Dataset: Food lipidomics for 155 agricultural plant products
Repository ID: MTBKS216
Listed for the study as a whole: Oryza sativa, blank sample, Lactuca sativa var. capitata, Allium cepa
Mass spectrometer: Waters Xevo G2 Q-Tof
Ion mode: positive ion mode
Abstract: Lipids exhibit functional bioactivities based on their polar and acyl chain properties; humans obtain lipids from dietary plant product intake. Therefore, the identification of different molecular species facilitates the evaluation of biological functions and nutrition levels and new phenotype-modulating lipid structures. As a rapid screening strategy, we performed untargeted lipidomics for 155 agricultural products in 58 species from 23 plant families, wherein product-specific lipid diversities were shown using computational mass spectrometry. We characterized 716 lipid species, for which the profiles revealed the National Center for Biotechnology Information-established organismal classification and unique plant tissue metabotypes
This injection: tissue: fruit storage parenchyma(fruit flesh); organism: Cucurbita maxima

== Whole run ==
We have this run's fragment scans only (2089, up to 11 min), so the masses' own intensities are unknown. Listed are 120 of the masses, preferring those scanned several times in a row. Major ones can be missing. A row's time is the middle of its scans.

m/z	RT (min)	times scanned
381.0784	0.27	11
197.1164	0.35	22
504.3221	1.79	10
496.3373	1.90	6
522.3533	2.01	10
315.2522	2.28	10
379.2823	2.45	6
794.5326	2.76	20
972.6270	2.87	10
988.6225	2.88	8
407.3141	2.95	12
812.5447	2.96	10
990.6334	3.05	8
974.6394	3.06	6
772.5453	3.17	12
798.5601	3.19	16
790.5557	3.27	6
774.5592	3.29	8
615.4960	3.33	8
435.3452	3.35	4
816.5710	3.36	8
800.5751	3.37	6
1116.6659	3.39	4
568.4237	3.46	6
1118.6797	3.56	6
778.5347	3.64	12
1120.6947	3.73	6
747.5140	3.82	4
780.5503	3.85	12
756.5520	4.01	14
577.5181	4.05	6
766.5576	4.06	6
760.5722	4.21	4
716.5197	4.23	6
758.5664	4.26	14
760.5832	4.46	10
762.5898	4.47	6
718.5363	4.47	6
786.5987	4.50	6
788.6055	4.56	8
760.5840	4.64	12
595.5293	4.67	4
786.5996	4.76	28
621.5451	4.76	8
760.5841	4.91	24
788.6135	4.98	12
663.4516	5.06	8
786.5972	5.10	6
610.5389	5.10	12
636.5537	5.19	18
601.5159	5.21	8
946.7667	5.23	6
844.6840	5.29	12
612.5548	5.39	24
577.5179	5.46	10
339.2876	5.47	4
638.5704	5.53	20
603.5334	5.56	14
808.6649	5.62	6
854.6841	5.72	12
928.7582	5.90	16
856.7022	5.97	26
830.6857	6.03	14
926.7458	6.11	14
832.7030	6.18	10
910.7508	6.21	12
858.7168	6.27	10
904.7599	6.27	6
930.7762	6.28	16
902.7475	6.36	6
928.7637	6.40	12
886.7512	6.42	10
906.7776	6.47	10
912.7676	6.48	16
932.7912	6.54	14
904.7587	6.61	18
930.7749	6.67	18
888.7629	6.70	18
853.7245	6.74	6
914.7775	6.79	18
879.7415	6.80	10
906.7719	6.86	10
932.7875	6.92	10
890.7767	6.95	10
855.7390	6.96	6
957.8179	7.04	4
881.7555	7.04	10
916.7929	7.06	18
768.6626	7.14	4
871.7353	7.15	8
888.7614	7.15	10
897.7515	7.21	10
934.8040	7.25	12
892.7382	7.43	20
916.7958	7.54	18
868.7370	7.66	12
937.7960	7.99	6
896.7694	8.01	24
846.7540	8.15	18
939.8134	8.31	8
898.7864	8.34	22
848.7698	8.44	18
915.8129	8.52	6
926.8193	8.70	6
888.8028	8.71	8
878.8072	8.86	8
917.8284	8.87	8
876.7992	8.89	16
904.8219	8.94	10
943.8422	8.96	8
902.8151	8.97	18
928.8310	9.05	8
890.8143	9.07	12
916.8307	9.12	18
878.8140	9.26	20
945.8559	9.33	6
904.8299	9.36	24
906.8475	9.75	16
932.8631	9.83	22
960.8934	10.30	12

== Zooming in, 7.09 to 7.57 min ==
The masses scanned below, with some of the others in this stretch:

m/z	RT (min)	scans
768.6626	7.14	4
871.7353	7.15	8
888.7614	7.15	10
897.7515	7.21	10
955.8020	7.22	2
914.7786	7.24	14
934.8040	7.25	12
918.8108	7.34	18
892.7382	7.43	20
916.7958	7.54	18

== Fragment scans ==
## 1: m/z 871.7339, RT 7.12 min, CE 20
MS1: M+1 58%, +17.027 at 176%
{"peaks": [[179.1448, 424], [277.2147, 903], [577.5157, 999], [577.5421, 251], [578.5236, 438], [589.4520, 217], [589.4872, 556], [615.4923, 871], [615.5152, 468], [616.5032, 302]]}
The ion is C55H99O7+. This ion alone may not settle the call.

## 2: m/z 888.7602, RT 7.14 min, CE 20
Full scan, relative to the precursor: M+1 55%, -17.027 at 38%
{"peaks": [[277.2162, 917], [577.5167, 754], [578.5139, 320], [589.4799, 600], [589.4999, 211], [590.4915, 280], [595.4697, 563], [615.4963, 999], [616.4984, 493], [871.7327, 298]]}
The ion is C55H102NO7+. Estimated probability 0.99. Class: Glycerolipids.
Annotated peaks: 871.7327 C55H99O7+ loss of NH3 | 615.4963 C39H67O5+ | 590.4915 C37H66O5+• | 589.4999 C34H69O7+ | 589.4799 C37H65O5+ | 578.5139 C36H68NO4+ | 577.5167 C37H69O4+ | 277.2162 C18H29O2+

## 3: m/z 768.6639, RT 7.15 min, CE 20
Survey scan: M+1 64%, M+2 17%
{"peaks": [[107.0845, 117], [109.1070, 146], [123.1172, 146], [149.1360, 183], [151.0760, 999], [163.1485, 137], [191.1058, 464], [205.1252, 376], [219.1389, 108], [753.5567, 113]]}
Ion C53H86NO2+, likely [M+NH4]+ of C53H82O2; structure open. Estimated probability 0.88.
Chance of each structure for C53H82O2 [M+NH4]+: plastochromanol 8, CC(C)=CCCC(C)=CCCC(C)=CCCC(C)=CCCC(C)=CCCC(C)=CCCC(C)=CCCC(C)=CCCC1(C)CCc2cc(O)c(C)c(C)c2O1 0.14 | plastoquinol-9, CC(C)=CCCC(C)=CCCC(C)=CCCC(C)=CCCC(C)=CCCC(C)=CCCC(C)=CCCC(C)=CCCC(C)=CCc1cc(O)c(C)c(C)c1O 0.12 | something else 0.74
Annotated peaks: 219.1389 C14H19O2+ | 191.1058 C12H15O2+ | 163.1485 C12H19+ | 151.0760 C9H11O2+ | 123.1172 C9H15+ | 107.0845 C8H11+

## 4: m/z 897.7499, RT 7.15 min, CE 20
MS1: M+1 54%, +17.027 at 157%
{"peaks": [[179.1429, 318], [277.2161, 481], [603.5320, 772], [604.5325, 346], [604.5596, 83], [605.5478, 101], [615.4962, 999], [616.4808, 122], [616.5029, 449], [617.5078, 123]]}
Best ion formula, uncertain: C57H101O7+.
Annotated peaks: 616.5029 C39H68O5+• | 615.4962 C39H67O5+ | 605.5478 C39H73O4+ | 603.5320 C39H71O4+ | 277.2161 C18H29O2+ | 179.1429 C12H19O+

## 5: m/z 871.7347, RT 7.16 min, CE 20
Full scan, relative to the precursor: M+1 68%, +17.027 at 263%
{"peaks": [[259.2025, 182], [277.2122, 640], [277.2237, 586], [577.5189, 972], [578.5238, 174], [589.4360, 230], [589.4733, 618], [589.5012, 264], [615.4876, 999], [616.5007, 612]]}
Best ion formula, uncertain: C55H99O7+. This ion alone may not settle the call. Much of the strong signal is not assigned to this ion.

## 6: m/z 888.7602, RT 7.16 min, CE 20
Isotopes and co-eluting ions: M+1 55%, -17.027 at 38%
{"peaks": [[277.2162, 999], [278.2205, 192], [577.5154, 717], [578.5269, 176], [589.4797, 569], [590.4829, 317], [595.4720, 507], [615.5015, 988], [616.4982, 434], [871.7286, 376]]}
Ion C55H102NO7+, likely [M+NH4]+ of C55H98O7; structure open. Estimated probability 0.95. Class: Glycerolipids.
Annotated peaks: 615.5015 C39H67O5+ | 589.4797 C37H65O5+ | 577.5154 C37H69O4+ | 277.2162 C18H29O2+

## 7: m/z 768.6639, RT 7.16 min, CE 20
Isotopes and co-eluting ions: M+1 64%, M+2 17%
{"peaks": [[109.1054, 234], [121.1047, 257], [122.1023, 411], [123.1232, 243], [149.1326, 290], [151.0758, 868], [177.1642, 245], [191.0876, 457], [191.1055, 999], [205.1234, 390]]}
Best ion formula, uncertain: C53H86NO2+. Estimated probability 0.88.
Annotated peaks: 205.1234 C13H17O2+ | 191.1055 C12H15O2+ | 177.1642 C13H21+ | 151.0758 C9H11O2+ | 149.1326 C11H17+

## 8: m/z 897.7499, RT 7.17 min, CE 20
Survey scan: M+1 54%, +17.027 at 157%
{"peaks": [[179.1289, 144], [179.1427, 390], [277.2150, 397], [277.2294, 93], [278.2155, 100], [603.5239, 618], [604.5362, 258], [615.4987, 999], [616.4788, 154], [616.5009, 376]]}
Best ion formula, uncertain: C57H101O7+.
Annotated peaks: 615.4987 C39H67O5+ | 277.2150 C18H29O2+ | 179.1427 C12H19O+ | 179.1289 C8H19O4+

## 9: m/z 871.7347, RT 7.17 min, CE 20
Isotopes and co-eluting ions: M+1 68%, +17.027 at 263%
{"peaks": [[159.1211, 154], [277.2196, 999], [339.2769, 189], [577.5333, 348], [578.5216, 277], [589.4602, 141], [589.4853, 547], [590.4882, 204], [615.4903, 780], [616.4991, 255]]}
Comes out with scan 6, and together they fit one molecule, C55H98O7, as [M+NH4]+ there and [M+H]+ here. The ion is then C55H99O7+.

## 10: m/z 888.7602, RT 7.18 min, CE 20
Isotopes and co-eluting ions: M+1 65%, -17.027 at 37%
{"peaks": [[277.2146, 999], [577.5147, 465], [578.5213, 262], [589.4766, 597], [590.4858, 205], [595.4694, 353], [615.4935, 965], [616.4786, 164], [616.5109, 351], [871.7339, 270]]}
Best ion formula, uncertain: C55H102NO7+. This scan alone may not settle the call.

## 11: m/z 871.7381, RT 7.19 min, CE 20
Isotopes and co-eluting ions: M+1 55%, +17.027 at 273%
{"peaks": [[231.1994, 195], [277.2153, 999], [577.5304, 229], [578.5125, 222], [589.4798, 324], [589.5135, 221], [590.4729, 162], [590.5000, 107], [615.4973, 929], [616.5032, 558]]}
Comes out with scan 6, and the two masses fit one molecule, C55H98O7, as [M+NH4]+ there and [M+H]+ here. That would make the ion C55H99O7+.
Annotated peaks: 616.5032 C39H68O5+• | 615.4973 C39H67O5+ | 589.4798 C37H65O5+ | 577.5304 C41H69O+ | 277.2153 C18H29O2+

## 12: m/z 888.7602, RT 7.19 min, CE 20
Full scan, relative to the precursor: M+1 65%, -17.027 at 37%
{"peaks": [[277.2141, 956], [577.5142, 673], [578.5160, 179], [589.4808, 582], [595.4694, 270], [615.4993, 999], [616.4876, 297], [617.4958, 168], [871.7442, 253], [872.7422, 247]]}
Ion C55H102NO7+, likely [M+NH4]+ of C55H98O7; structure open.

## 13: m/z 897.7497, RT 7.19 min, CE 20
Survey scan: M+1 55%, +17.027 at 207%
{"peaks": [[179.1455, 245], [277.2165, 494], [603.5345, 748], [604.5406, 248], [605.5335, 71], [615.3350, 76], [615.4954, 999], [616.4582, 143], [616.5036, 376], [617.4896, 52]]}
Best ion formula, uncertain: C57H101O7+.
Annotated peaks: 616.5036 C39H68O5+• | 615.4954 C39H67O5+ | 603.5345 C39H71O4+ | 277.2165 C18H29O2+

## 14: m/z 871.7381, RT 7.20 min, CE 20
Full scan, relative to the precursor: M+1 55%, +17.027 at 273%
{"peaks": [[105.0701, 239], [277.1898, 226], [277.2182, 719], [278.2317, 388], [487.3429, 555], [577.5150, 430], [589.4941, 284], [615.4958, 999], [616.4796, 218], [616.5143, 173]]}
Elutes with scan 6, and the two masses fit one molecule, C55H98O7, as [M+NH4]+ there and [M+H]+ here. The ion is then C55H99O7+.

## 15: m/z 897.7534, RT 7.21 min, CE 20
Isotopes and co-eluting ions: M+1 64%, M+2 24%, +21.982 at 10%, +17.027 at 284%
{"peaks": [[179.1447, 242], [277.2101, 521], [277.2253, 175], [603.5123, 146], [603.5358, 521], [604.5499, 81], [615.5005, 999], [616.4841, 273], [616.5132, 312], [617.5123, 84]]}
The ion is C57H101O7+. This ion alone may not settle the call.

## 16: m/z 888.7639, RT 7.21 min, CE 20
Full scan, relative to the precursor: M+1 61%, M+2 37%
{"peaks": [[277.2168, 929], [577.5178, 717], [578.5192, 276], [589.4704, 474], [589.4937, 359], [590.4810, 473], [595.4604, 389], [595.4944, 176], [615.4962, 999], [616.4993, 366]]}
Best ion formula, uncertain: C55H102NO7+. Estimated probability 0.56.
Annotated peaks: 615.4962 C39H67O5+ | 595.4944 C36H67O6+ | 595.4604 C35H63O7+ | 590.4810 C36H64NO5+ | 589.4704 C36H63NO5+• | 577.5178 C37H69O4+ | 277.2168 C18H29O2+

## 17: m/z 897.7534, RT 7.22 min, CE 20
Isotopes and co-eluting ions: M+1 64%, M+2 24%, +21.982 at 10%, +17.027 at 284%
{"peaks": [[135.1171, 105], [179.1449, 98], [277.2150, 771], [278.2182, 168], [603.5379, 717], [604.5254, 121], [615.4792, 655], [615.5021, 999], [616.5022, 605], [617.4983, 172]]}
Best ion formula, uncertain: C57H101O7+.
Annotated peaks: 616.5022 C39H68O5+• | 615.5021 C39H67O5+ | 603.5379 C39H71O4+ | 277.2150 C18H29O2+ | 135.1171 C10H15+

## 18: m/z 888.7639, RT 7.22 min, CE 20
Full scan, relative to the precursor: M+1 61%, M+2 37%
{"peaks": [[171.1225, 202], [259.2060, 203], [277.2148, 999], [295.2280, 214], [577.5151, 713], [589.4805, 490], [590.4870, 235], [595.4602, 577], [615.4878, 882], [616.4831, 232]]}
Best ion formula, uncertain: C55H102NO7+. Estimated probability 0.79.
Annotated peaks: 615.4878 C38H65NO5+• | 595.4602 C35H63O7+ | 590.4870 C37H66O5+• | 589.4805 C37H65O5+ | 577.5151 C37H69O4+ | 295.2280 C18H31O3+ | 277.2148 C18H29O2+ | 259.2060 C18H27O+

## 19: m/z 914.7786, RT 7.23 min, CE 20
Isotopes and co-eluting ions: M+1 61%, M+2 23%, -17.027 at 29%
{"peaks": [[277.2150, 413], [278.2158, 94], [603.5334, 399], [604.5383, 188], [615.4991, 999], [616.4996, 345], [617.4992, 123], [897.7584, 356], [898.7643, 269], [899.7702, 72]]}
Best ion formula, uncertain: C57H104NO7+.
Annotated peaks: 898.7643 C57H102O7+• | 897.7584 C57H101O7+ loss of NH3 | 617.4992 C38H67NO5+• | 615.4991 C39H67O5+ | 603.5334 C39H71O4+ | 277.2150 C18H29O2+

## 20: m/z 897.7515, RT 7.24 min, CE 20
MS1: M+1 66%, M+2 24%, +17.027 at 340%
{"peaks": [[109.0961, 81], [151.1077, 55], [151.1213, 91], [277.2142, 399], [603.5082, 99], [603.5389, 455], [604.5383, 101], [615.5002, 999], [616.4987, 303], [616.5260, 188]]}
Best ion formula, uncertain: C57H101O7+.
Annotated peaks: 615.5002 C39H67O5+ | 603.5389 C39H71O4+

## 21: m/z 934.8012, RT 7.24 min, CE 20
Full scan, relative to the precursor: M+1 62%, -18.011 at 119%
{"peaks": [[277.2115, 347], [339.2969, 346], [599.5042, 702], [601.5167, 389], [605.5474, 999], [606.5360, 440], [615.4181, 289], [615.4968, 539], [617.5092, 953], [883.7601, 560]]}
Best ion formula, uncertain: C57H108NO8+.

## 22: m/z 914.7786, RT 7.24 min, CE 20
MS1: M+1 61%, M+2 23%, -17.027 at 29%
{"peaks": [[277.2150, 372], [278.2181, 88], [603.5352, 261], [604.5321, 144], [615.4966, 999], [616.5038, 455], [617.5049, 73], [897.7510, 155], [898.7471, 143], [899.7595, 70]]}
Best ion formula, uncertain: C57H104NO7+.
Annotated peaks: 898.7471 C56H100NO7+ loss of CH4 | 897.7510 C57H101O7+ loss of NH3 | 616.5038 C39H68O5+• | 615.4966 C39H67O5+ | 604.5321 C38H70NO4+ | 603.5352 C39H71O4+ | 277.2150 C18H29O2+

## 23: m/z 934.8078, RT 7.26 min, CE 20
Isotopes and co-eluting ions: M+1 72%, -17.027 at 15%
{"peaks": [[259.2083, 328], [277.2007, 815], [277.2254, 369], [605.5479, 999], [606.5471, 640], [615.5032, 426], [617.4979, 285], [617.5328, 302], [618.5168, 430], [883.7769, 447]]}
Best ion formula, uncertain: C57H108NO8+. Estimated probability 0.56.
Annotated peaks: 617.5328 C36H73O7+ | 617.4979 C35H69O8+ | 606.5471 C38H72NO4+ | 605.5479 C39H73O4+ | 277.2007 C14H29O5+

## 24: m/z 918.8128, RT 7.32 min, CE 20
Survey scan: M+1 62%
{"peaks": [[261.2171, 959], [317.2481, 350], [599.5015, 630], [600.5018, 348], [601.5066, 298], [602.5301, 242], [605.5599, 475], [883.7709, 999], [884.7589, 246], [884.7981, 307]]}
Best ion formula, uncertain: C57H108NO7+. This scan alone may not settle the call.

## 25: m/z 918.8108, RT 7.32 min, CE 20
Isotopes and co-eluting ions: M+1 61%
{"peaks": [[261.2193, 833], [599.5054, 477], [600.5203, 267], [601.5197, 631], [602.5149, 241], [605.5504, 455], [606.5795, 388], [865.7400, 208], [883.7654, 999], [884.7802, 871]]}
The ion is C57H108NO7+.

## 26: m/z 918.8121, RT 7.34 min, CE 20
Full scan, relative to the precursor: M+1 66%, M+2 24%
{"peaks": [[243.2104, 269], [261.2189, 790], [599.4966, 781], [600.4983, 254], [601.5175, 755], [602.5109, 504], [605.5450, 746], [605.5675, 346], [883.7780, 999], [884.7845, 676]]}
Ion C57H108NO7+, likely [M+NH4]+ of C57H104O7; structure open. Estimated probability 0.93. Class: Glycerolipids.
Annotated peaks: 884.7845 C57H104O6+• | 883.7780 C57H103O6+ loss of H2O + NH3 | 601.5175 C39H69O4+ | 243.2104 C18H27+

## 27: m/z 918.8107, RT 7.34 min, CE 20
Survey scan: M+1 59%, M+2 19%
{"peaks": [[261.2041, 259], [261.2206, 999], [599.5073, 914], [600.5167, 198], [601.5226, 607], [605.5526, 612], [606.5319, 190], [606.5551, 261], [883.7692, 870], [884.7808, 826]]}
Best ion formula, uncertain: C57H108NO7+.
Annotated peaks: 884.7808 C57H104O6+• | 883.7692 C57H103O6+ loss of H2O + NH3 | 606.5319 C34H72NO7+ | 605.5526 C39H73O4+ | 601.5226 C39H69O4+ | 600.5167 C35H70NO6+ | 261.2206 C18H29O+

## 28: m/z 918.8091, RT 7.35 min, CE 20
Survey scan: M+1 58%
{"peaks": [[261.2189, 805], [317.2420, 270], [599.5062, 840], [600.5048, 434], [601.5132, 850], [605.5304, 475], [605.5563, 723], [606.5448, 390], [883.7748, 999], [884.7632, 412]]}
Best ion formula, uncertain: C57H108NO7+. This scan alone may not settle the call.

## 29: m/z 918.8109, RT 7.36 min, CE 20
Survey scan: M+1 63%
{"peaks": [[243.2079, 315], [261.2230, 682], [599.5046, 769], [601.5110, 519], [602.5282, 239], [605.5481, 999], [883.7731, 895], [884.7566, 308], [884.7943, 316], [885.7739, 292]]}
Best ion formula, uncertain: C57H108NO7+. Estimated probability 0.74.
Annotated peaks: 885.7739 C56H103NO6+• | 883.7731 C57H103O6+ loss of H2O + NH3 | 605.5481 C39H73O4+ | 602.5282 C39H70O4+• | 261.2230 C18H29O+

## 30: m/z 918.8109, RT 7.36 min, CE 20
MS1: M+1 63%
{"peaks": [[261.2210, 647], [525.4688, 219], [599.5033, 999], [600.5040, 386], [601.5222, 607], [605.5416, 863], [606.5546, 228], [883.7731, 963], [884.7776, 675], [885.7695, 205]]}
The ion is C57H108NO7+. Estimated probability 0.98.
Annotated peaks: 884.7776 C57H104O6+• | 883.7731 C57H103O6+ loss of H2O + NH3 | 605.5416 C38H71NO4+• | 601.5222 C39H69O4+ | 261.2210 C18H29O+

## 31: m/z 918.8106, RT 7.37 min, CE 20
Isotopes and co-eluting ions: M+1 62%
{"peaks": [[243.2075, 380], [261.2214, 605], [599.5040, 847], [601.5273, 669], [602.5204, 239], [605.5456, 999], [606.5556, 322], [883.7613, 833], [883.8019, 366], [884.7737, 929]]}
Best ion formula, uncertain: C57H108NO7+. This scan alone may not settle the call.

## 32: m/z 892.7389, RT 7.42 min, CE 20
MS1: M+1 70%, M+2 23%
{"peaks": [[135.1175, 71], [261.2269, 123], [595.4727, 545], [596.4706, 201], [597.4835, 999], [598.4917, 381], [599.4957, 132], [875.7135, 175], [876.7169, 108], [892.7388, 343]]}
The ion is C57H98NO6+. Estimated probability 0.99. Class: Glycerolipids.
Annotated peaks: 892.7388 C57H98NO6+ (precursor) | 876.7169 C57H96O6+• | 875.7135 C57H95O6+ loss of NH3 | 598.4917 C39H66O4+• | 596.4706 C38H62NO4+ | 595.4727 C39H63O4+ | 135.1175 C10H15+

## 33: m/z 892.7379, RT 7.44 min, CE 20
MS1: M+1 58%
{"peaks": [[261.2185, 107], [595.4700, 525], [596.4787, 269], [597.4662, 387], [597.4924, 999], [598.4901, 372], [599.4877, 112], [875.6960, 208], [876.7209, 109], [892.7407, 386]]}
The ion is C57H98NO6+. This scan alone may not settle the call. Estimated probability 0.91.
Annotated peaks: 892.7407 C57H98NO6+ (precursor) | 876.7209 C57H96O6+• | 599.4877 C38H65NO4+• | 596.4787 C39H64O4+• | 595.4700 C39H63O4+

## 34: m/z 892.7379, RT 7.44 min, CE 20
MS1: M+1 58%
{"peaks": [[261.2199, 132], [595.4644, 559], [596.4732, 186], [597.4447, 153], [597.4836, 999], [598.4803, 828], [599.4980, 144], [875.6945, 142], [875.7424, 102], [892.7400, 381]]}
The ion is C57H98NO6+. This scan alone may not settle the call.

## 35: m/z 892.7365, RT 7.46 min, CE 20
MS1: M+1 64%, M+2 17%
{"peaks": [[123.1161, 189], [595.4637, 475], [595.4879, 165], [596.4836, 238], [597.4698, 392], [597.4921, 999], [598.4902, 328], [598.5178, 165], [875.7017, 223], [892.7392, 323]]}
The ion is C57H98NO6+. This scan alone may not settle the call.

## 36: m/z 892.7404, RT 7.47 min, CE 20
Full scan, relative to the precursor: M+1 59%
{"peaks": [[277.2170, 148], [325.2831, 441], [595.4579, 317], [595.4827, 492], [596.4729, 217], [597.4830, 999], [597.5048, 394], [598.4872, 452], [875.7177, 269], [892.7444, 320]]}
The ion is C57H98NO6+. Estimated probability 0.92.
Annotated peaks: 892.7444 C57H98NO6+ (precursor) | 875.7177 C57H95O6+ loss of NH3 | 597.5048 C36H69O6+ | 595.4827 C35H65NO6+• | 595.4579 C38H61NO4+• | 277.2170 C18H29O2+

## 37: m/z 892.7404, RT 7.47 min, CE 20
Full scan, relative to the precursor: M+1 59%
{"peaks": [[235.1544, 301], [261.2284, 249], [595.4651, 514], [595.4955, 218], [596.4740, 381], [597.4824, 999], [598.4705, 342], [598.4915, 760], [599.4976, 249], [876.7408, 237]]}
The ion is C57H98NO6+. This scan alone may not settle the call.

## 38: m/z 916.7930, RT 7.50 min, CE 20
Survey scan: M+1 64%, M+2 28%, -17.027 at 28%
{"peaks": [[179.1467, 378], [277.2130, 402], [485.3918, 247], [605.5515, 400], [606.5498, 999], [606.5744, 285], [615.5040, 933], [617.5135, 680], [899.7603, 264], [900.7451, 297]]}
Best ion formula, uncertain: C57H106NO7+. Estimated probability 0.61.
Annotated peaks: 617.5135 C39H69O5+ | 606.5744 C43H74O+• | 606.5498 C38H72NO4+ | 605.5515 C39H73O4+

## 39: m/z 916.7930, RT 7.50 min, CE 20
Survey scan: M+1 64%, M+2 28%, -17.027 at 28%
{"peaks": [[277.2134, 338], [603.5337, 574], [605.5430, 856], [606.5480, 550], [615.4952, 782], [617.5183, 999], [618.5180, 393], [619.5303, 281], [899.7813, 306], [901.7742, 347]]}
Best ion formula, uncertain: C57H106NO7+. Estimated probability 0.53.
Annotated peaks: 901.7742 C56H103NO7+• | 619.5303 C39H71O5+ | 618.5180 C39H70O5+• | 617.5183 C39H69O5+ | 615.4952 C39H67O5+ | 606.5480 C38H72NO4+ | 603.5337 C39H71O4+

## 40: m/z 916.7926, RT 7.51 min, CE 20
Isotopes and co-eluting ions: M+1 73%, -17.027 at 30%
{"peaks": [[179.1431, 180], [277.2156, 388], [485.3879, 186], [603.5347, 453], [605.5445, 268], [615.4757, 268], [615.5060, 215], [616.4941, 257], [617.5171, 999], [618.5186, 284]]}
Best ion formula, uncertain: C57H106NO7+. Estimated probability 0.74.
Annotated peaks: 617.5171 C39H69O5+ | 616.4941 C38H66NO5+ | 603.5347 C39H71O4+ | 485.3879 C31H51NO3+• | 277.2156 C18H29O2+ | 179.1431 C12H19O+

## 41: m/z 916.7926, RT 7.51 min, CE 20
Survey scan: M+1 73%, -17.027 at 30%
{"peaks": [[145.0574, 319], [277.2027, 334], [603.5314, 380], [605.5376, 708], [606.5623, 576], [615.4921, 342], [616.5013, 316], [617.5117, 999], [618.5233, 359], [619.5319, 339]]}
Best ion formula, uncertain: C57H106NO7+. This scan alone may not settle the call. Estimated probability 0.71.
Annotated peaks: 619.5319 C39H71O5+ | 618.5233 C39H70O5+• | 617.5117 C39H69O5+ | 603.5314 C39H71O4+ | 277.2027 C14H29O5+

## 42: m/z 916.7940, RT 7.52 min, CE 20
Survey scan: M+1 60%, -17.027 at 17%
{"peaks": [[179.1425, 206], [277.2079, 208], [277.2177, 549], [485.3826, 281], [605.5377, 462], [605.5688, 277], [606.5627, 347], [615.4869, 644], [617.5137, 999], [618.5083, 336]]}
Best ion formula, uncertain: C57H106NO7+. This scan alone may not settle the call. Estimated probability 0.71.
Annotated peaks: 618.5083 C38H68NO5+ | 617.5137 C39H69O5+ | 615.4869 C38H65NO5+• | 485.3826 C28H53O6+ | 277.2177 C18H29O2+ | 179.1425 C12H19O+

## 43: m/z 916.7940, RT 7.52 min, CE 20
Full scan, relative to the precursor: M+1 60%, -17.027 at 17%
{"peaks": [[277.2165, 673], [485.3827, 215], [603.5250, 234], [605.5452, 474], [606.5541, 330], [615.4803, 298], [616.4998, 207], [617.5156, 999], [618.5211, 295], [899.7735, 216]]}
Best ion formula, uncertain: C57H106NO7+. This scan alone may not settle the call. Estimated probability 0.71.
Annotated peaks: 899.7735 C57H103O7+ loss of NH3 | 617.5156 C39H69O5+ | 603.5250 C38H69NO4+• | 485.3827 C28H53O6+ | 277.2165 C18H29O2+

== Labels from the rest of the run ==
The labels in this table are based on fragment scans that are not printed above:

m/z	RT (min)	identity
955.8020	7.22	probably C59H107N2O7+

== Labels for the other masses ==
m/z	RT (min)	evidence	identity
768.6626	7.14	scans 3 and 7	probably C53H82O2 [M+NH4]+
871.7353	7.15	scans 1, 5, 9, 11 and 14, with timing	probably [M+H]+ of the molecule that gives 888.7614 (C55H98O7)
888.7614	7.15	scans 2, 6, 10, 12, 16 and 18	probably C55H98O7 [M+NH4]+
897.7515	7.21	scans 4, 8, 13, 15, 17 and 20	tentatively C57H101O7+
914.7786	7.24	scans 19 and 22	tentatively C57H104NO7+
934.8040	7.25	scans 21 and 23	tentatively C57H108NO8+
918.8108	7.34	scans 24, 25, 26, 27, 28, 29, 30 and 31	probably C57H104O7 [M+NH4]+
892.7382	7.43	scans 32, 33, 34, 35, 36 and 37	C57H98NO6+
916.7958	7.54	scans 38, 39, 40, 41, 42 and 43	tentatively C57H106NO7+

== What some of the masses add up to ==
- At 7.15 min, 2 masses probably come from one molecule, C55H98O7: 888.7614 [M+NH4]+ and 871.7353 [M+H]+.